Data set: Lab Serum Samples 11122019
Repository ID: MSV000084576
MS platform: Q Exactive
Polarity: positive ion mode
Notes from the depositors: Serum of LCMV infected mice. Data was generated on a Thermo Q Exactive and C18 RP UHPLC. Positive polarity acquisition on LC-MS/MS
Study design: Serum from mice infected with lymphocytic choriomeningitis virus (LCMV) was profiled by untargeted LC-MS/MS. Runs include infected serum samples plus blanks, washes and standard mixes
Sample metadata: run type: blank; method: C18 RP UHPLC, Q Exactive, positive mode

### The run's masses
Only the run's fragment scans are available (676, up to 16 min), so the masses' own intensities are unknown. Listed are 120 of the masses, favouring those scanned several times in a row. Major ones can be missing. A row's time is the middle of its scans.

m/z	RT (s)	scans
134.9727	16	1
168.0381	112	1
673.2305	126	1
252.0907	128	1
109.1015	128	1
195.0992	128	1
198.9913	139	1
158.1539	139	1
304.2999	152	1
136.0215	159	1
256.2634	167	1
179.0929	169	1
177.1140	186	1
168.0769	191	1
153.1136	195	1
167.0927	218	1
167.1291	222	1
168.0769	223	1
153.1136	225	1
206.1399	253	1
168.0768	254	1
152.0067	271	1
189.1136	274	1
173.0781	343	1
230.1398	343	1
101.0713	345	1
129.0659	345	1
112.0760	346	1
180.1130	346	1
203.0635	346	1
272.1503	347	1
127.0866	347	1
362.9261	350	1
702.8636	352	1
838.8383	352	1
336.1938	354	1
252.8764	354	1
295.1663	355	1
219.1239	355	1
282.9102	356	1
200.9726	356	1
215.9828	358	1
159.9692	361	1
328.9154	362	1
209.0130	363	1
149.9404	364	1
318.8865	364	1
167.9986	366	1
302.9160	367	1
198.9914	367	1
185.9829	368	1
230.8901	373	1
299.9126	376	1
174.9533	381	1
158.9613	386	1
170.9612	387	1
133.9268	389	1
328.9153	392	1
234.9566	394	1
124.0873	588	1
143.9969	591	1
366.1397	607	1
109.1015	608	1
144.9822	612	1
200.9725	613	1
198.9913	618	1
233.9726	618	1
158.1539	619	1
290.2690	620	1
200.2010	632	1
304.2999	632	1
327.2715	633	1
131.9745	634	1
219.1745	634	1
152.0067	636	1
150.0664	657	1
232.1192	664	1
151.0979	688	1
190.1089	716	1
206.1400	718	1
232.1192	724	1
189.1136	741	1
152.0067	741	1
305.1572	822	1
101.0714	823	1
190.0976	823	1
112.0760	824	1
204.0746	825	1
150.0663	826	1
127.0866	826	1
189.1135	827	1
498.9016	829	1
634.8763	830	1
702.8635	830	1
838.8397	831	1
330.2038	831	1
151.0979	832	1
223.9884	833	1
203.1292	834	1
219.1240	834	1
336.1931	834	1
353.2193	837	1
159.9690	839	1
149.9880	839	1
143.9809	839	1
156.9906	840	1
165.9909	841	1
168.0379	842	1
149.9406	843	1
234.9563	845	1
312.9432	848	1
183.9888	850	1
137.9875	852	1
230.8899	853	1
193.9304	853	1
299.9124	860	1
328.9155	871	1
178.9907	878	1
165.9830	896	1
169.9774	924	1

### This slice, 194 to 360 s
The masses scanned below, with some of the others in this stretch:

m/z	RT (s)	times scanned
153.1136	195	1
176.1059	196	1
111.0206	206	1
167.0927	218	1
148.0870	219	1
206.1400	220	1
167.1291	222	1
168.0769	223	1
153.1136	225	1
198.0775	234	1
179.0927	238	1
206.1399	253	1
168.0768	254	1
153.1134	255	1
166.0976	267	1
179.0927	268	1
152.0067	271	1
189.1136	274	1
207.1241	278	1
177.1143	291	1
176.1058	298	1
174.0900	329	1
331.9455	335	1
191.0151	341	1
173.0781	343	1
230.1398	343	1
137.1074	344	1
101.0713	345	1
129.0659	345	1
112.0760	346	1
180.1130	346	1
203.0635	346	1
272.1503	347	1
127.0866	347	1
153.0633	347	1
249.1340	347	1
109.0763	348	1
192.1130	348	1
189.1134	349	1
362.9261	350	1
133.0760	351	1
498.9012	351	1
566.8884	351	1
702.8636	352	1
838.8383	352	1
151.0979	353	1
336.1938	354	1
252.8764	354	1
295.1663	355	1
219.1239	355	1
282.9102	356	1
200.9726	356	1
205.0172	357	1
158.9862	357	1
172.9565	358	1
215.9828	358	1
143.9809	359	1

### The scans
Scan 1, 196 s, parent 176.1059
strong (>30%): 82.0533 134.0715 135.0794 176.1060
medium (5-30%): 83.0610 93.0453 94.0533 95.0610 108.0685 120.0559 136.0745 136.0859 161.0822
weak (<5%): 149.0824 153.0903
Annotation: By mass alone: 134.0715 C7H8N3+, 120.0559 C6H6N3+. Formula: undetermined. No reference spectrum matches.

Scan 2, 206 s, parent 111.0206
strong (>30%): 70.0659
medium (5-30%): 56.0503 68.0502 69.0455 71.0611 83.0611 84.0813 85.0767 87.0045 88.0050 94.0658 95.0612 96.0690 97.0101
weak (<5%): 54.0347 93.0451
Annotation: Formula: undetermined. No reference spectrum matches.

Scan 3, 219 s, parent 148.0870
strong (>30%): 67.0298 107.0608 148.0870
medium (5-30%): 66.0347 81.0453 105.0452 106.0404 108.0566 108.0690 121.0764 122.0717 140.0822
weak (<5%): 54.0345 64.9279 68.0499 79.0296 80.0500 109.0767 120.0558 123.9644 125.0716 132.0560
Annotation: Best ion formula, uncertain: C8H10N3+.
Assigned peaks:
- 148.0870 = C8H10N3+ (precursor)
- 132.0560 = C7H6N3+
- 122.0717 = C6H8N3+
- 121.0764 = C7H9N2+
- 120.0558 = C6H6N3+
- 109.0767 = C6H9N2+
- 108.0690 = C6H8N2+•
- 108.0566 = C5H6N3+
- 107.0608 = C6H7N2+
- 106.0404 = C5H4N3+
- 105.0452 = C6H5N2+
- 81.0453 = C4H5N2+
- 80.0500 = C5H6N+
- 79.0296 = C4H3N2+
- 68.0499 = C4H6N+
- 67.0298 = C3H3N2+
- 66.0347 = C4H4N+
- 54.0345 = C3H4N+

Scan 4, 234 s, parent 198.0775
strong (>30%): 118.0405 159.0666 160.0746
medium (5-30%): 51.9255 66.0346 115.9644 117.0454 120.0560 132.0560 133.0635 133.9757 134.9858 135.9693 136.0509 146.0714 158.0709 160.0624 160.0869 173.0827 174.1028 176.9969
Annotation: Formula candidates: C10H8N5+ 0.93. If C10H8N5+: fragment formulas: 160.0624 C7H6N5+, 159.0666 C8H7N4+, 132.0560 C7H6N3+, 120.0560 C6H6N3+, 118.0405 C6H4N3+, 117.0454 C7H5N2+, 66.0346 C4H4N+. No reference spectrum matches.

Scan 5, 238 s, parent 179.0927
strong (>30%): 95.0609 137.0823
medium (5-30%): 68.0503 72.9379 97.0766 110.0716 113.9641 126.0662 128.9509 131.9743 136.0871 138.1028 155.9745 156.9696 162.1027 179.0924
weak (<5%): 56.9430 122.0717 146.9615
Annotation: Best ion formula, uncertain: C8H11N4O+.
Assigned peaks:
- 179.0924 = C8H11N4O+ (precursor)
- 137.0823 = C6H9N4+
- 136.0871 = C7H10N3+
- 126.0662 = C5H8N3O+
- 122.0717 = C6H8N3+
- 110.0716 = C5H8N3+
- 97.0766 = C5H9N2+
- 95.0609 = C5H7N2+
- 68.0503 = C4H6N+

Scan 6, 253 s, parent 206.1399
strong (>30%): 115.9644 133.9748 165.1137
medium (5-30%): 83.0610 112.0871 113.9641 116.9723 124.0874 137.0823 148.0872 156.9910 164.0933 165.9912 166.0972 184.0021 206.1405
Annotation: Best ion formula, uncertain: C10H16N5+. This ion alone may not settle the call. Much of the strong signal is not assigned to this ion.

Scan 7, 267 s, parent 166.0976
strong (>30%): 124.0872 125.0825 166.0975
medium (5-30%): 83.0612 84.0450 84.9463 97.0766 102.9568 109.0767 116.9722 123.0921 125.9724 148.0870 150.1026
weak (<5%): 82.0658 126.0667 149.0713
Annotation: Ion formula C8H12N3O+; adduct and structure open. A better scan would help confirm this.

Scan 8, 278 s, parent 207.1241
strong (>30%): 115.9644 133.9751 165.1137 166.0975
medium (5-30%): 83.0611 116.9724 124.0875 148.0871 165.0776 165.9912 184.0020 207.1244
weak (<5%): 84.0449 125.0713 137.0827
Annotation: Ion formula C10H15N4O+; adduct and structure open.
Assigned peaks:
- 207.1244 = C10H15N4O+ (precursor)
- 166.0975 = C8H12N3O+
- 165.1137 = C8H13N4+
- 165.0776 = C7H9N4O+
- 148.0871 = C8H10N3+
- 137.0827 = C6H9N4+
- 125.0713 = C6H9N2O+
- 124.0875 = C6H10N3+
- 84.0449 = C4H6NO+
- 83.0611 = C4H7N2+

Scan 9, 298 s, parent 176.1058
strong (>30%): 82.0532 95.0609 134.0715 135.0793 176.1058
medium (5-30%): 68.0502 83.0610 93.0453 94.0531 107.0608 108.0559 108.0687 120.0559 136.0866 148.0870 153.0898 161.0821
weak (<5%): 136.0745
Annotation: By mass alone: 148.0870 C8H10N3+, 134.0715 C7H8N3+, 120.0559 C6H6N3+, 108.0559 C5H6N3+, 107.0608 C6H7N2+, 68.0502 C4H6N+. Formula: undetermined. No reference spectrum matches.

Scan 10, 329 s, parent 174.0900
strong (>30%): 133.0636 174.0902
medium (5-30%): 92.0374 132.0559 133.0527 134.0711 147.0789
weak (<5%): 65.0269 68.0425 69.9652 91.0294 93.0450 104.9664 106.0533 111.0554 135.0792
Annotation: Losses from the precursor: HCN to 147.0789. By mass alone: 132.0559 C7H6N3+. Formula: undetermined. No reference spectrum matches.

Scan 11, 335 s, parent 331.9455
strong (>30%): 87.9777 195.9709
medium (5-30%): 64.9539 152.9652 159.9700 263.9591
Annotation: Reads as inorganic or metal-containing ion.

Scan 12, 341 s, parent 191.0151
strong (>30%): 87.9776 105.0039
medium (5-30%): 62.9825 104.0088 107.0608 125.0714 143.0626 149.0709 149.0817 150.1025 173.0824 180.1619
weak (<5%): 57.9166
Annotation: Formula: undetermined. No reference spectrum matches.

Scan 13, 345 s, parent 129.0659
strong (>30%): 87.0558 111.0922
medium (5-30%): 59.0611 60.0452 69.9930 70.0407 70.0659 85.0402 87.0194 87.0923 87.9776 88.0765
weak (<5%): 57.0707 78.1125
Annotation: C5H9N2O2+; most likely C5H8N2O2 as [M+H]+. No structure assigned.
Assigned peaks:
- 87.0558 = C3H7N2O+
- 87.0194 = C2H3N2O2+
- 85.0402 = C3H5N2O+
- 70.0659 = C4H8N+
- 69.9930 = C2NO2+
- 60.0452 = C2H6NO+
- 59.0611 = C2H7N2+
- 57.0707 = C4H9+

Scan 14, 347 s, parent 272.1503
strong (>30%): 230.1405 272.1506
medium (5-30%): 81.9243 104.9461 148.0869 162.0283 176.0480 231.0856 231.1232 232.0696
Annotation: Best ion formula, uncertain: C14H18N5O+. This ion alone may not settle the call.

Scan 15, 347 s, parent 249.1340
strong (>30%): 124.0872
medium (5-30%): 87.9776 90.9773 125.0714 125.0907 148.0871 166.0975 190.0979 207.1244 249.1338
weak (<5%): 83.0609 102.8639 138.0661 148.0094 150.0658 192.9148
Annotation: Best ion formula, uncertain: C12H17N4O2+.
Assigned peaks:
- 249.1338 = C12H17N4O2+ (precursor)
- 207.1244 = C10H15N4O+
- 190.0979 = C10H12N3O+
- 166.0975 = C8H12N3O+
- 148.0871 = C8H10N3+
- 138.0661 = C6H8N3O+
- 125.0714 = C6H9N2O+
- 124.0872 = C6H10N3+
- 83.0609 = C4H7N2+

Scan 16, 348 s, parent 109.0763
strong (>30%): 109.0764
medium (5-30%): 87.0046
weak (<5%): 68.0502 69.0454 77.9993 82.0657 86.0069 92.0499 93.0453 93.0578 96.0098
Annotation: Ion formula C6H9N2+; adduct and structure open.

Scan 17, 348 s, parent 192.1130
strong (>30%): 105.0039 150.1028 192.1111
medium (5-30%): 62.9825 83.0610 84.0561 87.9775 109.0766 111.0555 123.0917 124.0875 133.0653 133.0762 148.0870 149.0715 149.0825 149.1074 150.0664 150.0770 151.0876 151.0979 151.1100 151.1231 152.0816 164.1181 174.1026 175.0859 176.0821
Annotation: Losses from the precursor: NH3 to 175.0859, C2H2O to 150.1028, C3H6 to 150.0664, HNCO to 149.1074. By mass alone: 151.0876 C8H11N2O+, 150.1028 C8H12N3+, 150.0770 C5H12NO4+, 150.0664 C7H8N3O+, 149.0825 C7H9N4+, 148.0870 C8H10N3+, 133.0762 C8H9N2+, 124.0875 C6H10N3+, 123.0917 C7H11N2+, 111.0555 C5H7N2O+, 109.0766 C6H9N2+, 84.0561 C3H6N3+, 83.0610 C4H7N2+. Formula: undetermined. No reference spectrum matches.

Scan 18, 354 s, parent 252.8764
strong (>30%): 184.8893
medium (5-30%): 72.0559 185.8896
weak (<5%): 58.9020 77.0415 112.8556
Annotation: Reads as inorganic or metal-containing ion.

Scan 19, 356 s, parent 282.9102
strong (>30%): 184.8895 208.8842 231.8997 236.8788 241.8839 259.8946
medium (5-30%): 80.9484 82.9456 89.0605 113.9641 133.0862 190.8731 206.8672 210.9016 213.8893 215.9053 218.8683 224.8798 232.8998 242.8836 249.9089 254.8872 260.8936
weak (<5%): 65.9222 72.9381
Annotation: Reads as inorganic or metal-containing ion.

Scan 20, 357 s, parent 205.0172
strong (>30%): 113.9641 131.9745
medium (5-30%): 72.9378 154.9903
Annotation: Reads as inorganic or metal-containing ion.

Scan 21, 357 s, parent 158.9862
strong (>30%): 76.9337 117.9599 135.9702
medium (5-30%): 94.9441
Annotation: Reads as inorganic or metal-containing ion.

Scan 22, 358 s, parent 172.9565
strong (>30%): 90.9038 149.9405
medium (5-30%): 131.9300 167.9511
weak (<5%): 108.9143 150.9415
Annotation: Reads as inorganic or metal-containing ion.

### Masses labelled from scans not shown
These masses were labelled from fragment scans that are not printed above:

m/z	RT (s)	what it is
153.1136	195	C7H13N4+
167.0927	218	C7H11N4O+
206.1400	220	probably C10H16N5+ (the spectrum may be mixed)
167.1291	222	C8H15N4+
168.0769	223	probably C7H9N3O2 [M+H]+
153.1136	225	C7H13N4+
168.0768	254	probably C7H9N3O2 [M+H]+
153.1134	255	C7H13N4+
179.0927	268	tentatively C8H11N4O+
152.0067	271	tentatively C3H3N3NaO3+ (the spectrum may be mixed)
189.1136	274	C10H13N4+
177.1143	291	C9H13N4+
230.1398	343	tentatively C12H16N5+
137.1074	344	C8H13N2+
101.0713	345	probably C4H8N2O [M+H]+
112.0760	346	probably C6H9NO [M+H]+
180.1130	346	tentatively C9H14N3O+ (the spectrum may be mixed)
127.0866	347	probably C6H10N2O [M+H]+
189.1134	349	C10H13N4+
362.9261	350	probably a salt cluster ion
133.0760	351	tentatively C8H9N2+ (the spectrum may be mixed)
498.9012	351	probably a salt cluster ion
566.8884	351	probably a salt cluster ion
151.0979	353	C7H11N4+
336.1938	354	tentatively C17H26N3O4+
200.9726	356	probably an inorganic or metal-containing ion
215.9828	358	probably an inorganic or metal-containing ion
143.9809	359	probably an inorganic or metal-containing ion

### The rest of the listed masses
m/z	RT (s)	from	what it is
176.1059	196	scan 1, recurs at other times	unknown (perhaps background, or a peak's tail)
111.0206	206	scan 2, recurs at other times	unknown (perhaps background, or a peak's tail)
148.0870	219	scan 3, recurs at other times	tentatively C8H10N3+ (perhaps background, or a peak's tail)
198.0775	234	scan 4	unknown
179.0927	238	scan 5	tentatively C8H11N4O+
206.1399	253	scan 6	tentatively C10H16N5+ (the spectrum may be mixed)
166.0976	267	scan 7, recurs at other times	probably C8H12N3O+ (perhaps background, or a peak's tail)
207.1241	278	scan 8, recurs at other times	C10H15N4O+ (perhaps background, or a peak's tail)
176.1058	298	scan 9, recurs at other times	unknown (perhaps background, or a peak's tail)
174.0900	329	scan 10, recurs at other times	unknown (perhaps background, or a peak's tail)
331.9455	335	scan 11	probably an inorganic or metal-containing ion
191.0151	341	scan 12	unknown
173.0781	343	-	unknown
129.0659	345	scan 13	probably C5H8N2O2 [M+H]+
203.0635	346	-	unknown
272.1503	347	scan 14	tentatively C14H18N5O+
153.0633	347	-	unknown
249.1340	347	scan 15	tentatively C12H17N4O2+
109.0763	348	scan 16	probably C6H9N2+
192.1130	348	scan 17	unknown
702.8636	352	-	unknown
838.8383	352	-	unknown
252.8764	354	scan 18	probably an inorganic or metal-containing ion
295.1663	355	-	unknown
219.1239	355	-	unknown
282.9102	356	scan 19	probably an inorganic or metal-containing ion
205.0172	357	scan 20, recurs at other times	probably an inorganic or metal-containing ion (perhaps background, or a peak's tail)
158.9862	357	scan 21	probably an inorganic or metal-containing ion
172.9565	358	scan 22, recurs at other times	probably an inorganic or metal-containing ion (perhaps background, or a peak's tail)